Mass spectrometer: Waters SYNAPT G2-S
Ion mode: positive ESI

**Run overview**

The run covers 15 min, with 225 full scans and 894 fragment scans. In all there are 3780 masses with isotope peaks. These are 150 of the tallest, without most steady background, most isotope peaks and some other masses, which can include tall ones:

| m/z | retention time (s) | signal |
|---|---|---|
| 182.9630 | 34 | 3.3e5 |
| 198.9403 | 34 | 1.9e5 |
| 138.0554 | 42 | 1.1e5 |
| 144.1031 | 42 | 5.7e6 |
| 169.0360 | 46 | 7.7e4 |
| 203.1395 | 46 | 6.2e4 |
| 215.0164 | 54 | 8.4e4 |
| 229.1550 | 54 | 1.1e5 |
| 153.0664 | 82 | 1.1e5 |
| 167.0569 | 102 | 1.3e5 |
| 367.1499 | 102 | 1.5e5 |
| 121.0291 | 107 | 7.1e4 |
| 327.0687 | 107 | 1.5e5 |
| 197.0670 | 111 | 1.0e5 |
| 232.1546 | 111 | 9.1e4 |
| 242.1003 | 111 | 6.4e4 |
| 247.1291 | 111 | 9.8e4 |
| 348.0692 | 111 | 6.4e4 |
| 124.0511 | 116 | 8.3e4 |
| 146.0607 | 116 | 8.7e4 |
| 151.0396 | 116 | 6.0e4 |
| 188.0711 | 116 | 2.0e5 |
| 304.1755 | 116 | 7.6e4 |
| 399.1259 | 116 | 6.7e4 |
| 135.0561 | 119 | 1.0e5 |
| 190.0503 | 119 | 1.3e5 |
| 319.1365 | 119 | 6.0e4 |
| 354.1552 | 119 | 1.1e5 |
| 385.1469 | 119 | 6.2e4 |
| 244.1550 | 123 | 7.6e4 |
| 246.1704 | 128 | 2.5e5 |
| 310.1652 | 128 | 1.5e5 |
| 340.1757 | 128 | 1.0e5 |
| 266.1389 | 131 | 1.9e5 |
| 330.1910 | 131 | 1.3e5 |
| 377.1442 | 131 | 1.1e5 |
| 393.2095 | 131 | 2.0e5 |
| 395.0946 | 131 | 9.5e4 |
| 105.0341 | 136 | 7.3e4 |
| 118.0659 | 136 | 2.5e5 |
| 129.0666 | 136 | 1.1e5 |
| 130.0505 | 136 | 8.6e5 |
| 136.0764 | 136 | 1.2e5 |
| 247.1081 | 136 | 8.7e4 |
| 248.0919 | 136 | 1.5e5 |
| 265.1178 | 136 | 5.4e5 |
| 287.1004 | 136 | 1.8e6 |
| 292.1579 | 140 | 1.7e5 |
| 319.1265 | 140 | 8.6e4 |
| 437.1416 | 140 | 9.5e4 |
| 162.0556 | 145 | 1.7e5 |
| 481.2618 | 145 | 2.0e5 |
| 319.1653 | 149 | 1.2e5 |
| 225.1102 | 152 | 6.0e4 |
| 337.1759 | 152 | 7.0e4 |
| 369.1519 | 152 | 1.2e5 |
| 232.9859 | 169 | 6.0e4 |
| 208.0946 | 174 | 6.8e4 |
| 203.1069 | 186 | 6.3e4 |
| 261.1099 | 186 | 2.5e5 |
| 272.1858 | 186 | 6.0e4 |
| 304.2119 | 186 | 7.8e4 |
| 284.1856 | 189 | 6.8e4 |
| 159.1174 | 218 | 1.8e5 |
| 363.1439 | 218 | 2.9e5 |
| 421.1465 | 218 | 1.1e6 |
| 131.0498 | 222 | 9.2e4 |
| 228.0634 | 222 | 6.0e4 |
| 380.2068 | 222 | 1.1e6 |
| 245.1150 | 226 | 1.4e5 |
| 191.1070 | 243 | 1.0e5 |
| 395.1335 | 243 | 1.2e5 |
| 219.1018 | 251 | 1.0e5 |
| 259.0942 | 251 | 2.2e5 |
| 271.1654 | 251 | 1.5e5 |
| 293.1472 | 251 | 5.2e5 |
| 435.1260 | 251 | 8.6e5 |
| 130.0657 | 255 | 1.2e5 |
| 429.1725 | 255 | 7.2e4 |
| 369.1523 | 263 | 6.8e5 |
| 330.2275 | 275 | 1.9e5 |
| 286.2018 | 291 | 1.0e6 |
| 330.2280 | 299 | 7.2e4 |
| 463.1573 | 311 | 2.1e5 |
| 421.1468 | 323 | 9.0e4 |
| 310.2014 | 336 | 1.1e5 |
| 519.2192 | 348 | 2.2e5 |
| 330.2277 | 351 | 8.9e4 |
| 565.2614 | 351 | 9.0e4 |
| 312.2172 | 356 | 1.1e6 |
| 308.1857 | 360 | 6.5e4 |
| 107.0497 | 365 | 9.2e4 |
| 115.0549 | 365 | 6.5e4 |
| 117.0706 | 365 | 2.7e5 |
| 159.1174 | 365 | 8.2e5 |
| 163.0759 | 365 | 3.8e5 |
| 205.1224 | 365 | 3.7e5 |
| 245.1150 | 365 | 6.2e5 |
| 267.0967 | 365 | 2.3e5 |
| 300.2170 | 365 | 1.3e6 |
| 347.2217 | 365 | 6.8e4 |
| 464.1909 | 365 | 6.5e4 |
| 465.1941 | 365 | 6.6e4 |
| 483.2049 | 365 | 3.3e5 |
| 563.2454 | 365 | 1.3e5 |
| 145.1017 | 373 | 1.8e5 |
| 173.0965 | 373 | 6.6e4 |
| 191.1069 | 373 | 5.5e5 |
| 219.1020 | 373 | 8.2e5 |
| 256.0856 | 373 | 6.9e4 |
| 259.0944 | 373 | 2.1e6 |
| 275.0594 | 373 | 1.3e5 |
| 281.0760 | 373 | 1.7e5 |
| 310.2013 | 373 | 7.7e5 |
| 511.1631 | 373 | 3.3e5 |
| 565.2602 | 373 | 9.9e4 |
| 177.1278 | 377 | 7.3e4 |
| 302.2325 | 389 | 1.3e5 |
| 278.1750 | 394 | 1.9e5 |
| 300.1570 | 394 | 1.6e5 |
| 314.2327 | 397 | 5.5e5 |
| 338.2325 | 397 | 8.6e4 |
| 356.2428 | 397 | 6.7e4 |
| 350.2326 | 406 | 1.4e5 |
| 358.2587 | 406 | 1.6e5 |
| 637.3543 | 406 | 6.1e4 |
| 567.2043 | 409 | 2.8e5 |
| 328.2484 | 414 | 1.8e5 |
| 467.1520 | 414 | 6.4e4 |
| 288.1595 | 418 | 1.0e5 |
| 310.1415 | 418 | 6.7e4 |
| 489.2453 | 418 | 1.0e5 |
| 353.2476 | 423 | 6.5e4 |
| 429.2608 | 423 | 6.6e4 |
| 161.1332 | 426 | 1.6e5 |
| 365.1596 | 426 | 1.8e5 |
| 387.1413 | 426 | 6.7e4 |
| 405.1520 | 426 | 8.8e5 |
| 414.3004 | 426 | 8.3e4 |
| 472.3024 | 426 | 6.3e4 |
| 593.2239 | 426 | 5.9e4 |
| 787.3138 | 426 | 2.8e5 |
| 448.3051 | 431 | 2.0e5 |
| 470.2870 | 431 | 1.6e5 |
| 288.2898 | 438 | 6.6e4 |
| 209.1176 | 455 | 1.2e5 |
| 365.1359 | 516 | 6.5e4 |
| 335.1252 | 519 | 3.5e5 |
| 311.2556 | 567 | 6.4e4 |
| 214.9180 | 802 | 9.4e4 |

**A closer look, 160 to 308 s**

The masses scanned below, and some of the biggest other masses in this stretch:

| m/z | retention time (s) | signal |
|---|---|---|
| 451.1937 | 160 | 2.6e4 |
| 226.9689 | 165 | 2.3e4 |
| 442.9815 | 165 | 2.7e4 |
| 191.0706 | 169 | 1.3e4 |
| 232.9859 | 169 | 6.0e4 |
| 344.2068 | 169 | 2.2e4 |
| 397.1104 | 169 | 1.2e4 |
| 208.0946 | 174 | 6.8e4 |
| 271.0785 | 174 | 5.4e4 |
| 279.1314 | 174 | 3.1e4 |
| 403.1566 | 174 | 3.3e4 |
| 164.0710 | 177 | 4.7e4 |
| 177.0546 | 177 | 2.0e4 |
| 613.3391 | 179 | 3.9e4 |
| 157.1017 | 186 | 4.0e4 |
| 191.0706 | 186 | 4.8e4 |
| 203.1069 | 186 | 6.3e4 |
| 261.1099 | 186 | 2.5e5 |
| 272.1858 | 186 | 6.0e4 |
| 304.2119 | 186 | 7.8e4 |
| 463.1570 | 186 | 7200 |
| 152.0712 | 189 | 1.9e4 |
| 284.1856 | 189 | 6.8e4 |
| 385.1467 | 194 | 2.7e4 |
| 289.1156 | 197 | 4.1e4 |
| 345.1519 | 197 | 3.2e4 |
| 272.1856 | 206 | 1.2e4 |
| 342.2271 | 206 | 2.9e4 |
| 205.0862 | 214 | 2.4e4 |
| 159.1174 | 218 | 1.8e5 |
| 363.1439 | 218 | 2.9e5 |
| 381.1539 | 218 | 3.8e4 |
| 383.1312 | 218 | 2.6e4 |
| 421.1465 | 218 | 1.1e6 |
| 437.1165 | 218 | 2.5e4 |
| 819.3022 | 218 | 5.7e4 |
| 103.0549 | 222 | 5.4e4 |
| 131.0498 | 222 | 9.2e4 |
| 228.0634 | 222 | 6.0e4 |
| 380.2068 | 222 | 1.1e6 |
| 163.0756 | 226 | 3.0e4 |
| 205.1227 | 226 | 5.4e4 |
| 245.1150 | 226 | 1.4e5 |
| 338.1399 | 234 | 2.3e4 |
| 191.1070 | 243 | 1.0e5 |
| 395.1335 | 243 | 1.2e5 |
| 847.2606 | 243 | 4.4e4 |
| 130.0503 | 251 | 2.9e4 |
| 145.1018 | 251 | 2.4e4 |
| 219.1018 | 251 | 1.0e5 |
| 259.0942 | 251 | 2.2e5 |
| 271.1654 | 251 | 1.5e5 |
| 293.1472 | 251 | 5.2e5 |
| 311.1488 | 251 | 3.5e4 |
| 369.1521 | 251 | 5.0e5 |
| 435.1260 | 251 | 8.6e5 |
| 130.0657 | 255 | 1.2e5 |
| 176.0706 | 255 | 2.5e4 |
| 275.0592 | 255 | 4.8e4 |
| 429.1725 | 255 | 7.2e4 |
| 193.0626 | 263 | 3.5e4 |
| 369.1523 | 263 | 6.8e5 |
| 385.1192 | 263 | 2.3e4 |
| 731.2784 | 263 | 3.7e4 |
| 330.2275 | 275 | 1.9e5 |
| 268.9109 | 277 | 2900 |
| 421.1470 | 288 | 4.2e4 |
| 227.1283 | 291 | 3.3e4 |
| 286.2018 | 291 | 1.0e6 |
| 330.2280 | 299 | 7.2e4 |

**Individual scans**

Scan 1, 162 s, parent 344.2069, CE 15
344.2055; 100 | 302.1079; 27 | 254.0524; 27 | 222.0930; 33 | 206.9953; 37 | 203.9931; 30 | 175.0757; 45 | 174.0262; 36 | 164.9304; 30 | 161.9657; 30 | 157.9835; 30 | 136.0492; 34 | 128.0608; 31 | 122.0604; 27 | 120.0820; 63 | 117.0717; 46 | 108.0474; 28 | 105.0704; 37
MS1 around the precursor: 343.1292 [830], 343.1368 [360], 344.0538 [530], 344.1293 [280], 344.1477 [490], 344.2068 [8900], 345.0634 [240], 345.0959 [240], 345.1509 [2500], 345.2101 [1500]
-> Ion formula C17H30NO6+; adduct and structure open. A better scan would help confirm this. Much of the strong signal is not assigned to this ion.

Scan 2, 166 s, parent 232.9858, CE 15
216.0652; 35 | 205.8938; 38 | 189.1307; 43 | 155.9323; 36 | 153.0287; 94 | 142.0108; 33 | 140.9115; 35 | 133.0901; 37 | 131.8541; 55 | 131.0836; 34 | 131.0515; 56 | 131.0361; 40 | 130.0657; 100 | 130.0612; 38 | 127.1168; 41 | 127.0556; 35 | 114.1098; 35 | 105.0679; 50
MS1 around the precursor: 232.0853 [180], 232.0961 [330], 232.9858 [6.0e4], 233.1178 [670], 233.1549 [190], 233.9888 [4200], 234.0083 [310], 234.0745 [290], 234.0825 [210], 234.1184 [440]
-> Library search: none. No formula scored well. Neutral losses: SO3 to 153.0287.

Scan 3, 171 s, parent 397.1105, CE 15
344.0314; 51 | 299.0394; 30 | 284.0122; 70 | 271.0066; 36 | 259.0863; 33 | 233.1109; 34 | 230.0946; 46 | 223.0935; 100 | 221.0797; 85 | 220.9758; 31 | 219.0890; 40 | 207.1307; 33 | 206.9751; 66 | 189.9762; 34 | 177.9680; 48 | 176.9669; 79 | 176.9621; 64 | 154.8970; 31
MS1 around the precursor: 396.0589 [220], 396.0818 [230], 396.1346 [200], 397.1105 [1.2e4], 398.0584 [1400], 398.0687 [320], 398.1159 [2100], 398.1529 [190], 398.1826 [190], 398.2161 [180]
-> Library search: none. No formula scored well. Neutral losses: C6H8O6 to 221.0797.

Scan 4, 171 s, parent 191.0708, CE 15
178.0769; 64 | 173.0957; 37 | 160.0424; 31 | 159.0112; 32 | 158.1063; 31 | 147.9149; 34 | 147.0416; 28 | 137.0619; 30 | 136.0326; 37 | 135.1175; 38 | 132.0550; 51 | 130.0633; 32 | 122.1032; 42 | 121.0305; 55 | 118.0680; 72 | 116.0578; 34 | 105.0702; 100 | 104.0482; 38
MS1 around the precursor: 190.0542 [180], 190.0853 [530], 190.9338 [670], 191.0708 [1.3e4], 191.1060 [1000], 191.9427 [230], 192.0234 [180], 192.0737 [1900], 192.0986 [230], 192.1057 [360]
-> Best ion formula, uncertain: C11H11O3+. Much of the strong signal is not assigned to this ion.

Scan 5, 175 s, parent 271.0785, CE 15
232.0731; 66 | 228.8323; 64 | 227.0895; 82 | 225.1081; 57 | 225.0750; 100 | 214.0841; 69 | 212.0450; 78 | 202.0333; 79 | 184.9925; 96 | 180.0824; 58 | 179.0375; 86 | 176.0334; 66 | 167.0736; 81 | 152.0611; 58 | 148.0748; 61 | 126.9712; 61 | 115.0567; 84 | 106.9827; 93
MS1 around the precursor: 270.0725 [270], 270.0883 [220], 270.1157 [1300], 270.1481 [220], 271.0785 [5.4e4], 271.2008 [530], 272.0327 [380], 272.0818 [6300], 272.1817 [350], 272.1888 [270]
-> Best ion formula, uncertain: C15H12NO4+. The selected precursor is its M+1 isotope peak.

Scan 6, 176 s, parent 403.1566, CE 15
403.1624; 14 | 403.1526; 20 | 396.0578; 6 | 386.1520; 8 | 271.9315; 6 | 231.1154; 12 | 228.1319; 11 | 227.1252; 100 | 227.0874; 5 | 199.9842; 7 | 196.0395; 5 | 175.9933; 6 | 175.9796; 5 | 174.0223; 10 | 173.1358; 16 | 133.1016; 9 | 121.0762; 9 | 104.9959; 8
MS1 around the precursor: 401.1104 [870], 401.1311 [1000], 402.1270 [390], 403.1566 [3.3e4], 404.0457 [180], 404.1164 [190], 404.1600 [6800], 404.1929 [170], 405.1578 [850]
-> Ion formula C16H28NaO10+; adduct and structure open. A better scan would help confirm this. Estimated probability 0.93.
Peaks:
  403.1624 precursor
  227.1252 C10H20NaO4+ (C6H8O6 lost)
  227.0874 C9H16NaO5+ (C7H12O5 lost)
  133.1016 C10H13+

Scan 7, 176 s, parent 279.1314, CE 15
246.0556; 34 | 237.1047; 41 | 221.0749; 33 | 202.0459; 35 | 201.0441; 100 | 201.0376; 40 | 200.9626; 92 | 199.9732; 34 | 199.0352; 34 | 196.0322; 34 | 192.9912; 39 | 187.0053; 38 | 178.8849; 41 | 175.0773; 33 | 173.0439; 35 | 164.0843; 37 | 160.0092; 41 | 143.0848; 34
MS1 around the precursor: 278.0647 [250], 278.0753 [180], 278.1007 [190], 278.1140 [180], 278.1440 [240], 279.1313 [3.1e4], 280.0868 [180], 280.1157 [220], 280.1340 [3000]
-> Ion formula C12H20N2NaO4+; adduct and structure open. A better scan would help confirm this. Much of the strong signal is not assigned to this ion.

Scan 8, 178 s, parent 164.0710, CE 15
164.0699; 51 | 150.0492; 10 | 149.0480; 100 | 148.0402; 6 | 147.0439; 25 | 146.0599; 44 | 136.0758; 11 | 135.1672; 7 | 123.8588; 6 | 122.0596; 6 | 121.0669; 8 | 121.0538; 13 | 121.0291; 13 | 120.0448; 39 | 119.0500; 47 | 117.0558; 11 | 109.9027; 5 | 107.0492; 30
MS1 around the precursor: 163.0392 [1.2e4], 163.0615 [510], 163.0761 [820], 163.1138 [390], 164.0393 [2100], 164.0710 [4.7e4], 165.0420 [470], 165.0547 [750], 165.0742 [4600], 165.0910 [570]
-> C9H10NO2+; most likely C9H9NO2 as [M+H]+. No structure assigned. Estimated probability 0.93.
Peaks:
  164.0699 precursor
  148.0402 C8H6NO2+ (CH4 lost)
  147.0439 C9H7O2+ (NH3 lost)
  146.0599 C9H8NO+ (H2O lost)
  136.0758 C8H10NO+ (CO lost)
  121.0291 C7H5O2+ (C2H5N lost)
  120.0448 C7H6NO+ (C2H4O lost)
  119.0500 C8H7O+ (CH3NO lost)
  107.0492 C7H7O+ (C2H3NO lost)

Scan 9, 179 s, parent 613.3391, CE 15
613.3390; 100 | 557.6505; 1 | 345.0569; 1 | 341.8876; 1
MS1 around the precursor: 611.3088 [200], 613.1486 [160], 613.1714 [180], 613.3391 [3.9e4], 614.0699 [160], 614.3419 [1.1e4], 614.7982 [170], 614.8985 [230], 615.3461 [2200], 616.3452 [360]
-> Best ion formula, uncertain: C26H54NaO14+. Another ion of the same compound would help confirm this.

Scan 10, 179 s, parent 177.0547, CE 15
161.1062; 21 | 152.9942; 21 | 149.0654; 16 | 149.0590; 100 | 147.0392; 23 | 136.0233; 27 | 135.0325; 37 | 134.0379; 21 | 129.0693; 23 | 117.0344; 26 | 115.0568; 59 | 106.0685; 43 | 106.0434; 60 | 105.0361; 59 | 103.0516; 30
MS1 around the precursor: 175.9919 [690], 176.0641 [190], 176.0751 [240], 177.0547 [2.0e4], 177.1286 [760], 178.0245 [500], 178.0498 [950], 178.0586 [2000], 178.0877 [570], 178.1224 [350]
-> Best ion formula, uncertain: C10H9O3+. Much of the strong signal is not assigned to this ion.

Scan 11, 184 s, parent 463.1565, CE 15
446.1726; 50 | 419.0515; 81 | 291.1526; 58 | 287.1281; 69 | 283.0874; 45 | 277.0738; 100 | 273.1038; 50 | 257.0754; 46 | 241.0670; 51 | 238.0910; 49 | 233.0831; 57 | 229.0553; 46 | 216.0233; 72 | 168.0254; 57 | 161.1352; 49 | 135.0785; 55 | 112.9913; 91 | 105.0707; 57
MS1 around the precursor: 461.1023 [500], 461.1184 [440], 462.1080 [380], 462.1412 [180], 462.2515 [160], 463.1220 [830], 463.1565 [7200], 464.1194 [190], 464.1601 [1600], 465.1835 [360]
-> Ion formula C21H28NaO10+; adduct and structure open. A better scan would help confirm this. Much of the strong signal is not assigned to this ion.

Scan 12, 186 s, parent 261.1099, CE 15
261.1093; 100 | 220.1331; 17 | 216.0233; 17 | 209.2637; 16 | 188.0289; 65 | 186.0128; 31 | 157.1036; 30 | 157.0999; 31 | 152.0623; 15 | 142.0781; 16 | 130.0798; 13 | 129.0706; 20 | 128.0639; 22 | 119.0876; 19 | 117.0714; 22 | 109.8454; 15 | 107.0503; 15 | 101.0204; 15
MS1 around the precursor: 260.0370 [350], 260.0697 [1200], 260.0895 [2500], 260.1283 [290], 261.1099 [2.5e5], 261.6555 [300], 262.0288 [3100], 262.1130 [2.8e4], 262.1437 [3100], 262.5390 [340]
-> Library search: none. No formula scored well. Fragments with one fitting formula: 107.0503 C7H7O+.

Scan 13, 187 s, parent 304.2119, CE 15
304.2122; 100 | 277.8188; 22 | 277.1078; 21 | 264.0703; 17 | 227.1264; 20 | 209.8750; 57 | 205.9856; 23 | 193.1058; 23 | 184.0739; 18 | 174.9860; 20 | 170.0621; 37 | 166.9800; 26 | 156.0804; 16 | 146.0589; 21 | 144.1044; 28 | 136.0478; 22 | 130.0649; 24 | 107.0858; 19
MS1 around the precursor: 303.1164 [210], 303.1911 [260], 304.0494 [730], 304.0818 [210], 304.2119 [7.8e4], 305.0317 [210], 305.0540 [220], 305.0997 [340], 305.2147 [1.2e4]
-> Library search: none. No formula scored well. Fragments with one fitting formula: 107.0858 C8H11+.

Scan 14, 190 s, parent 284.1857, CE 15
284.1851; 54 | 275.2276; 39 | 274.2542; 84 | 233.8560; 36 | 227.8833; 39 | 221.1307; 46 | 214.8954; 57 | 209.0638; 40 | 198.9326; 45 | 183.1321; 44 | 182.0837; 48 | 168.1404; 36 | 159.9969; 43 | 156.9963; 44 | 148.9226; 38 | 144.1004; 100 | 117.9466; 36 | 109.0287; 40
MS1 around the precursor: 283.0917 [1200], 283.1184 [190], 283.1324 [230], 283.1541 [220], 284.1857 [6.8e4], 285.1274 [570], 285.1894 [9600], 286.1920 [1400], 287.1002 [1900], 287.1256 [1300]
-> Best ion formula, uncertain: C15H26NO4+. Much of the strong signal is not assigned to this ion.

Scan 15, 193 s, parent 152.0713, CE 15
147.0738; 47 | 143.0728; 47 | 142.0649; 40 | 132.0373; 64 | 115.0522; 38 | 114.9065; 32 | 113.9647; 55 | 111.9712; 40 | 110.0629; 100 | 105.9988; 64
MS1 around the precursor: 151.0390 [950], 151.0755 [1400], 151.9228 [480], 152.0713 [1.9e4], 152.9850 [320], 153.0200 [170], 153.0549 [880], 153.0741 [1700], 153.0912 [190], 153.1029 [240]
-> Ion formula C8H10NO2+; adduct and structure open. A better scan would help confirm this. Much of the strong signal is not assigned to this ion.

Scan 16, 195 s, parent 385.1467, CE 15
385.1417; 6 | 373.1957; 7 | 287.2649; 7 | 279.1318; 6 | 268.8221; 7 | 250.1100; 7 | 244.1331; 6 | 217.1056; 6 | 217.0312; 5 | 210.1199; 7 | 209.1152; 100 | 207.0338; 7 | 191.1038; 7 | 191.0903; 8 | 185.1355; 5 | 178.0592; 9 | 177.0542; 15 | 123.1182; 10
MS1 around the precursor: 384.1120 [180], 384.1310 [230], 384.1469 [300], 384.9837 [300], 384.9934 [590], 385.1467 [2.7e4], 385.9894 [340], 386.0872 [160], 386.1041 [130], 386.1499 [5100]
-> Best ion formula, uncertain: C16H26NaO9+. Another ion of the same compound would help confirm this. Estimated probability 0.78.
Peaks:
  217.0312 C6H10NaO7+ (C10H16O2 lost)
  209.1152 C10H18NaO3+ (C6H8O6 lost)
  191.1038 C10H16NaO2+ (C6H10O7 lost)
  191.0903 C8H15O5+ (C8H11NaO4 lost)
  177.0542 C10H9O3+
  123.1182 C9H15+

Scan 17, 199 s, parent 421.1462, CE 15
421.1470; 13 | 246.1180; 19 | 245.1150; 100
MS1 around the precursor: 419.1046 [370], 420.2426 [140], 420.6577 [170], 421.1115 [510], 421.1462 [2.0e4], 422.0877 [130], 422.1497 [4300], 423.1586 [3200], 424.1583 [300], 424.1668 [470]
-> C19H26NaO9+; most likely C19H26O9 as [M+Na]+. No structure assigned. Estimated probability 0.80.
Peaks:
  421.1470 precursor
  245.1150 C13H18NaO3+ (C6H8O6 lost)

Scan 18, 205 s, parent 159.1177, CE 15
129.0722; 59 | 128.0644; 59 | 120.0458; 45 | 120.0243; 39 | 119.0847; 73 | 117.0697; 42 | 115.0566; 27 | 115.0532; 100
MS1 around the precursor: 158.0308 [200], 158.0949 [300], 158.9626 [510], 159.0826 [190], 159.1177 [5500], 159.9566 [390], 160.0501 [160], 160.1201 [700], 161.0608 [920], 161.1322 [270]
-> Best ion formula, uncertain: C12H15+. Much of the strong signal is not assigned to this ion.

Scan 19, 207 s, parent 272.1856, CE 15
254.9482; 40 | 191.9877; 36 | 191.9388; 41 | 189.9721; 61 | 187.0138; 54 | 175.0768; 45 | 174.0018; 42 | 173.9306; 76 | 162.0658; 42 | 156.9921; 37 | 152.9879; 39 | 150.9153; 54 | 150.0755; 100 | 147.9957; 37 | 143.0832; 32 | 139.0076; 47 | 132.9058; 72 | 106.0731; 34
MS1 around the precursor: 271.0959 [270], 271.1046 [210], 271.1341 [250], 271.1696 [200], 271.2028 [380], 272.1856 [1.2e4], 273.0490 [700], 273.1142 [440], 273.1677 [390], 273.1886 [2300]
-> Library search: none. No formula scored well.

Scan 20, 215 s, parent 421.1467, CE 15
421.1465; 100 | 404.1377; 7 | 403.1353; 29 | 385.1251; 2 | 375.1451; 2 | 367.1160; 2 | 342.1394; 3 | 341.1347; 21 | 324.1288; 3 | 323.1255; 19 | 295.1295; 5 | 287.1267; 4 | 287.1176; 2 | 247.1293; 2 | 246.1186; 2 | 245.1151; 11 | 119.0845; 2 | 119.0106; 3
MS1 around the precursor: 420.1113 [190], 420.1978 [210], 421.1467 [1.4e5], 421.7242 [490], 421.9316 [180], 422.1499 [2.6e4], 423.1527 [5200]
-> C19H26NaO9+; most likely C19H26O9 as [M+Na]+. No structure assigned. Estimated probability 0.92.
Peaks:
  421.1465 precursor
  403.1353 C19H24NaO8+ (H2O lost)
  375.1451 C18H24NaO7+ (CH2O2 lost)
  341.1347 C18H22NaO5+ (CH4O4 lost)
  295.1295 C17H20NaO3+ (C2H6O6 lost)
  247.1293 C13H20NaO3+ (C6H6O6 lost)
  245.1151 C13H18NaO3+ (C6H8O6 lost)
  119.0106 C5H4NaO2+

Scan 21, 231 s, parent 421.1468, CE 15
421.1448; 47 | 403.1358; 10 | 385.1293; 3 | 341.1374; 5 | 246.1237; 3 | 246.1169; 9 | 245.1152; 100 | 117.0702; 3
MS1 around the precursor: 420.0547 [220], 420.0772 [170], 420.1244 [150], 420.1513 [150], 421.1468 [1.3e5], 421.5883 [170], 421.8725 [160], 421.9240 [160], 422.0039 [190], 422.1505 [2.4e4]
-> C19H26NaO9+; most likely C19H26O9 as [M+Na]+. No structure assigned. Estimated probability 0.72.
Peaks:
  421.1448 precursor
  403.1358 C19H24NaO8+ (H2O lost)
  341.1374 C18H22NaO5+ (CH4O4 lost)
  245.1152 C13H18NaO3+ (C6H8O6 lost)

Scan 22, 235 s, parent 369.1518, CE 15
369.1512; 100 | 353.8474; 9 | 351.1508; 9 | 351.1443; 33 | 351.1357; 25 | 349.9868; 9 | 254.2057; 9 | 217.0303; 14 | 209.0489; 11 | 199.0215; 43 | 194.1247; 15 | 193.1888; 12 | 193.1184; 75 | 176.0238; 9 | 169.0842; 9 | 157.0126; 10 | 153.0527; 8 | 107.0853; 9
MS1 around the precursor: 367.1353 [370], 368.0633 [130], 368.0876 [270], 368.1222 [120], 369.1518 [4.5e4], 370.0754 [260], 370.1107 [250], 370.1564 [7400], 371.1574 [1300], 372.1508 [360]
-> Best ion formula, uncertain: C16H26NaO8+. Estimated probability 0.76.
Peaks:
  369.1512 precursor
  351.1443 C16H24NaO7+ (H2O lost)
  217.0303 C6H10NaO7+ (C10H16O lost)
  199.0215 C6H8NaO6+ (C10H18O2 lost)
  193.1184 C10H18NaO2+ (C6H8O6 lost)
  169.0842 C7H14NaO3+
  157.0126 C6H5O5+
  153.0527 C6H10NaO3+
  107.0853 C8H11+

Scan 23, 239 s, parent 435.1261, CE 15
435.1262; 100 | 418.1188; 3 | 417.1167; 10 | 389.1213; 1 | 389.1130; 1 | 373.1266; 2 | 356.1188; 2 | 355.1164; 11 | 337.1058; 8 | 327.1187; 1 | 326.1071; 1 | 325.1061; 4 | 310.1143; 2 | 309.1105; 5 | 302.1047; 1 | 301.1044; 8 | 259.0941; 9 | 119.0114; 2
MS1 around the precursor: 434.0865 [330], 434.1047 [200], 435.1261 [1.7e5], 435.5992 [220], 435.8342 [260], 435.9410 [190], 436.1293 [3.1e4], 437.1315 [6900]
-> C19H24NaO10+; most likely C19H24O10 as [M+Na]+. No structure assigned. A better scan would help confirm this. Estimated probability 0.71.
Peaks:
  435.1262 precursor
  417.1167 C19H22NaO9+ (H2O lost)
  389.1213 C18H22NaO8+ (CH2O2 lost)
  373.1266 C18H22NaO7+ (CH2O3 lost)
  355.1164 C18H20NaO6+ (CH4O4 lost)
  327.1187 C17H20NaO5+ (C2H4O5 lost)
  325.1061 C17H18NaO5+ (C2H6O5 lost)
  309.1105 C17H18NaO4+ (C2H6O6 lost)
  301.1044 C15H18NaO5+ (C4H6O5 lost)
  259.0941 C13H16NaO4+ (C6H8O6 lost)
  119.0114 C5H4NaO2+

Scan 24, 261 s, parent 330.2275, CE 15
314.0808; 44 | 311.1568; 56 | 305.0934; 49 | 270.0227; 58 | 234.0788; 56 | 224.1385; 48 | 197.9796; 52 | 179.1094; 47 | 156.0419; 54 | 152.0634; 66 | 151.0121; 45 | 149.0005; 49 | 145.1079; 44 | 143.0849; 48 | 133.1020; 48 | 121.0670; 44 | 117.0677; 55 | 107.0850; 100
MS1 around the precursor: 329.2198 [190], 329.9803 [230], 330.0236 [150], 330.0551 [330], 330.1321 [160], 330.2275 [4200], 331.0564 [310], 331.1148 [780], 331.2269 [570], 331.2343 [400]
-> Best ion formula, uncertain: C17H32NO5+. A better scan would help confirm this. Much of the strong signal is not assigned to this ion.

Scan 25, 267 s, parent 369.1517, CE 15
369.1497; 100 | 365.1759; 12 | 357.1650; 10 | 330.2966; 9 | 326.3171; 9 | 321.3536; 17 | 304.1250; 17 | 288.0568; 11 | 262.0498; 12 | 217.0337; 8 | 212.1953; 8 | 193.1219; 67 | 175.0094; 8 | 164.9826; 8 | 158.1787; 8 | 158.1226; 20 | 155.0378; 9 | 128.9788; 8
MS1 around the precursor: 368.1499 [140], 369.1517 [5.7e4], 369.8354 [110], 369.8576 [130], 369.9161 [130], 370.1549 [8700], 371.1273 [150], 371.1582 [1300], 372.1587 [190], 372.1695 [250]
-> Best ion formula, uncertain: C16H26NaO8+. A better scan would help confirm this.

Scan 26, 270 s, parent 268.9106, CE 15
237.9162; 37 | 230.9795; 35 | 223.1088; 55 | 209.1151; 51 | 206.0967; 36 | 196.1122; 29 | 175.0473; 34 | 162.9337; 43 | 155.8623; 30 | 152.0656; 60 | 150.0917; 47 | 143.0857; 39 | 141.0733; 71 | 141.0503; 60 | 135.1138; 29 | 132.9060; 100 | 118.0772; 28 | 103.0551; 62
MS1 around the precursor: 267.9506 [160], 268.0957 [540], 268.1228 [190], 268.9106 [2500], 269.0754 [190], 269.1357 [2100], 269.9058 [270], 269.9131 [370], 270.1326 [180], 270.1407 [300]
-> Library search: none. No formula scored well. The spectrum may be mixed.

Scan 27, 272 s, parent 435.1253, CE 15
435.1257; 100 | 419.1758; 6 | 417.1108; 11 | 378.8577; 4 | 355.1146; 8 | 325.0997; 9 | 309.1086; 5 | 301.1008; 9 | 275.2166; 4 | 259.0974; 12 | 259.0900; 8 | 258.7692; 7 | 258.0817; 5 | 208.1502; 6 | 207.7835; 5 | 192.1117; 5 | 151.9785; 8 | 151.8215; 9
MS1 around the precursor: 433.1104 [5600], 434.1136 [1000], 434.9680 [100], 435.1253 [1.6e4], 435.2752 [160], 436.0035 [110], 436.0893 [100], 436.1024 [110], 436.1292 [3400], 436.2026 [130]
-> Best ion formula, uncertain: C19H24NaO10+. A better scan would help confirm this.

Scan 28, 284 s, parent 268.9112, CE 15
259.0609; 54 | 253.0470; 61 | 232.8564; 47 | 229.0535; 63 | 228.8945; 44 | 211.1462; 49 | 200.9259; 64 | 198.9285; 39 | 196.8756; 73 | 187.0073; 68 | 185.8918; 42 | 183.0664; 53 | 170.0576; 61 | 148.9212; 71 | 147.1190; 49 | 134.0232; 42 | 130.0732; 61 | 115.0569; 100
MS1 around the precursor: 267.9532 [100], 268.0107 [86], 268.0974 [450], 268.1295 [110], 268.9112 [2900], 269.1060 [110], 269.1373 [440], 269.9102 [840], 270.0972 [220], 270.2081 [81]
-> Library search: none. No formula scored well.

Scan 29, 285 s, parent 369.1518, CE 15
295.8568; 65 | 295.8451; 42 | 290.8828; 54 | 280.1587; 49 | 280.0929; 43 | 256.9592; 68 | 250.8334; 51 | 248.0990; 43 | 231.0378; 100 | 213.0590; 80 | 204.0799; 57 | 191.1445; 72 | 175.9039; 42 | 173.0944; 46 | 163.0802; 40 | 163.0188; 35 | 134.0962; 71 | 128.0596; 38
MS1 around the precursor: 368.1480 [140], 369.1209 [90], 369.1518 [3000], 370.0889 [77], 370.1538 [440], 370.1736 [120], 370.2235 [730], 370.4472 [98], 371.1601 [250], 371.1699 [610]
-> Ion formula C16H26NaO8+; adduct and structure open. A better scan would help confirm this. Much of the strong signal is not assigned to this ion.

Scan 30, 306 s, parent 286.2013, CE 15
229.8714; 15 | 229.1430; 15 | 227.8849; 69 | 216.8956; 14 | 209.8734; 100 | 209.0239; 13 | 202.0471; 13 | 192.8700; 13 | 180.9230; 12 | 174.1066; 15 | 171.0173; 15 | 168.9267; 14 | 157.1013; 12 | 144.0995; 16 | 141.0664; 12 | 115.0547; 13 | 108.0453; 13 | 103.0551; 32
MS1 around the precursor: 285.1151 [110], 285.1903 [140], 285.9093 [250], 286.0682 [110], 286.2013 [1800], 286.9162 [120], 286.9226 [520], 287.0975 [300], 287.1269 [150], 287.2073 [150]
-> Ion formula C15H28NO4+; adduct and structure open. A better scan would help confirm this. Much of the strong signal is not assigned to this ion.

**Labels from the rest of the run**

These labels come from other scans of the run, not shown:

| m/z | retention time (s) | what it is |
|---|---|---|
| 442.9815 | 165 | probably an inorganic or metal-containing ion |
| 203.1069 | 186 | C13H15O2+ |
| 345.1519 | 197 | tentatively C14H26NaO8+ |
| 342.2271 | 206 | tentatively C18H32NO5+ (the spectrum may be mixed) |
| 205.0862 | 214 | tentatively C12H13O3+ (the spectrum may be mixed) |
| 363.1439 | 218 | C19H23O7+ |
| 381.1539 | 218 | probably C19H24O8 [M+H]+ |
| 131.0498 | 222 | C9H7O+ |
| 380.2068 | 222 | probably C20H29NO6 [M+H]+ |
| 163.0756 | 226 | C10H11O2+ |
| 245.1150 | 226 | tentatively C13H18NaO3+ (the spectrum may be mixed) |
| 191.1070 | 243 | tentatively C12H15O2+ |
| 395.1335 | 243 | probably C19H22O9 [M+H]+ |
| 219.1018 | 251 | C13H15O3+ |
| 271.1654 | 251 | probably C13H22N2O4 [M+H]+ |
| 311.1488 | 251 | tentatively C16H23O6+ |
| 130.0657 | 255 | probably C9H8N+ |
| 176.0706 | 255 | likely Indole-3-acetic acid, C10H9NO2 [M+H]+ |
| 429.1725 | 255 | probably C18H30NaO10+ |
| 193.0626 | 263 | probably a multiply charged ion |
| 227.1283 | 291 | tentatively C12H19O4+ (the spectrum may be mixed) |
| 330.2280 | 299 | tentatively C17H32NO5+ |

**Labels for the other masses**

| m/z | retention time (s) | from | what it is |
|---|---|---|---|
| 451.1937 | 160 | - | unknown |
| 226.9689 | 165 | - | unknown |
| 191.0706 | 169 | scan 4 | tentatively C11H11O3+ (the spectrum may be mixed) |
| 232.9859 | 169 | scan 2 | unknown |
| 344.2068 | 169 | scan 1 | probably C17H30NO6+ (the spectrum may be mixed) |
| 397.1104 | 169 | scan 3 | unknown |
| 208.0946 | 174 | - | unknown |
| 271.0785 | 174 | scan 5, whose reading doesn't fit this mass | unknown |
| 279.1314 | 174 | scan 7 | probably C12H20N2NaO4+ (the spectrum may be mixed) |
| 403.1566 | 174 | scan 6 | probably C16H28NaO10+ |
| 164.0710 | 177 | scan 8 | probably C9H9NO2 [M+H]+ |
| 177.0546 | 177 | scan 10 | tentatively C10H9O3+ (the spectrum may be mixed) |
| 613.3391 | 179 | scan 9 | tentatively C26H54NaO14+ |
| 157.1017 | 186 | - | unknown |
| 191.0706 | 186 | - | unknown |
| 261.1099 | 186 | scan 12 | unknown |
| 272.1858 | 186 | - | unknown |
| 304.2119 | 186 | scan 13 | unknown |
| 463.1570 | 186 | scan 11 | probably C21H28NaO10+ (the spectrum may be mixed) |
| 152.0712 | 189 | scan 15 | probably C8H10NO2+ (the spectrum may be mixed) |
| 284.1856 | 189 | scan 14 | tentatively C15H26NO4+ (the spectrum may be mixed) |
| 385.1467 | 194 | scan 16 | tentatively C16H26NaO9+ |
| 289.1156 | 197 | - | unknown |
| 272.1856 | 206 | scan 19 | unknown |
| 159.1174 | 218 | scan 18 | tentatively C12H15+ (the spectrum may be mixed) |
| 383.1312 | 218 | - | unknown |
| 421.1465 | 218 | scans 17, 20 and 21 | probably C19H26O9 [M+Na]+ |
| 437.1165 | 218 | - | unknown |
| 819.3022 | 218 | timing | probably [2M+Na]+ of the molecule that gives 421.1465 (C19H26O9) |
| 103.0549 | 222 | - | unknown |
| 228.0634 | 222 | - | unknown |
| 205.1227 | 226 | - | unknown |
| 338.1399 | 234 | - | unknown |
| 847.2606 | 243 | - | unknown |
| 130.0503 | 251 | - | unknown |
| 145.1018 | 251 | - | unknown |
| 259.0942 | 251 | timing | probably an in-source fragment of the molecule that gives 435.1260 (C19H24O10) |
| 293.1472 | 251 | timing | probably [M+Na]+ of the molecule that gives 271.1654 (C13H22N2O4) |
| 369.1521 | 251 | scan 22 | tentatively C16H26NaO8+ |
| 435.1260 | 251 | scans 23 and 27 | probably C19H24O10 [M+Na]+ |
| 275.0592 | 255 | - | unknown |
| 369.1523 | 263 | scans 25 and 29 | tentatively C16H26NaO8+ |
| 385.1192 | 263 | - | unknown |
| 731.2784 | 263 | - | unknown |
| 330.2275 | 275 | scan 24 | tentatively C17H32NO5+ (the spectrum may be mixed) |
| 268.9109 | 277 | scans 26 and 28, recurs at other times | unknown (perhaps background, or a peak's tail) |
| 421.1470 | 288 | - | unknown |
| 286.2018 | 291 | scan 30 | probably C15H28NO4+ (the spectrum may be mixed) |

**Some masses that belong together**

- At 218 s, 2 masses probably come from one molecule, C19H26O9: 421.1465 [M+Na]+ and 819.3022 [2M+Na]+.
- At 251 s, 2 masses probably come from one molecule, C19H24O10: 435.1260 [M+Na]+ and 259.0942 fragment.
- At 251 s, 2 masses probably come from one molecule, C13H22N2O4: 271.1654 [M+H]+ and 293.1472 [M+Na]+.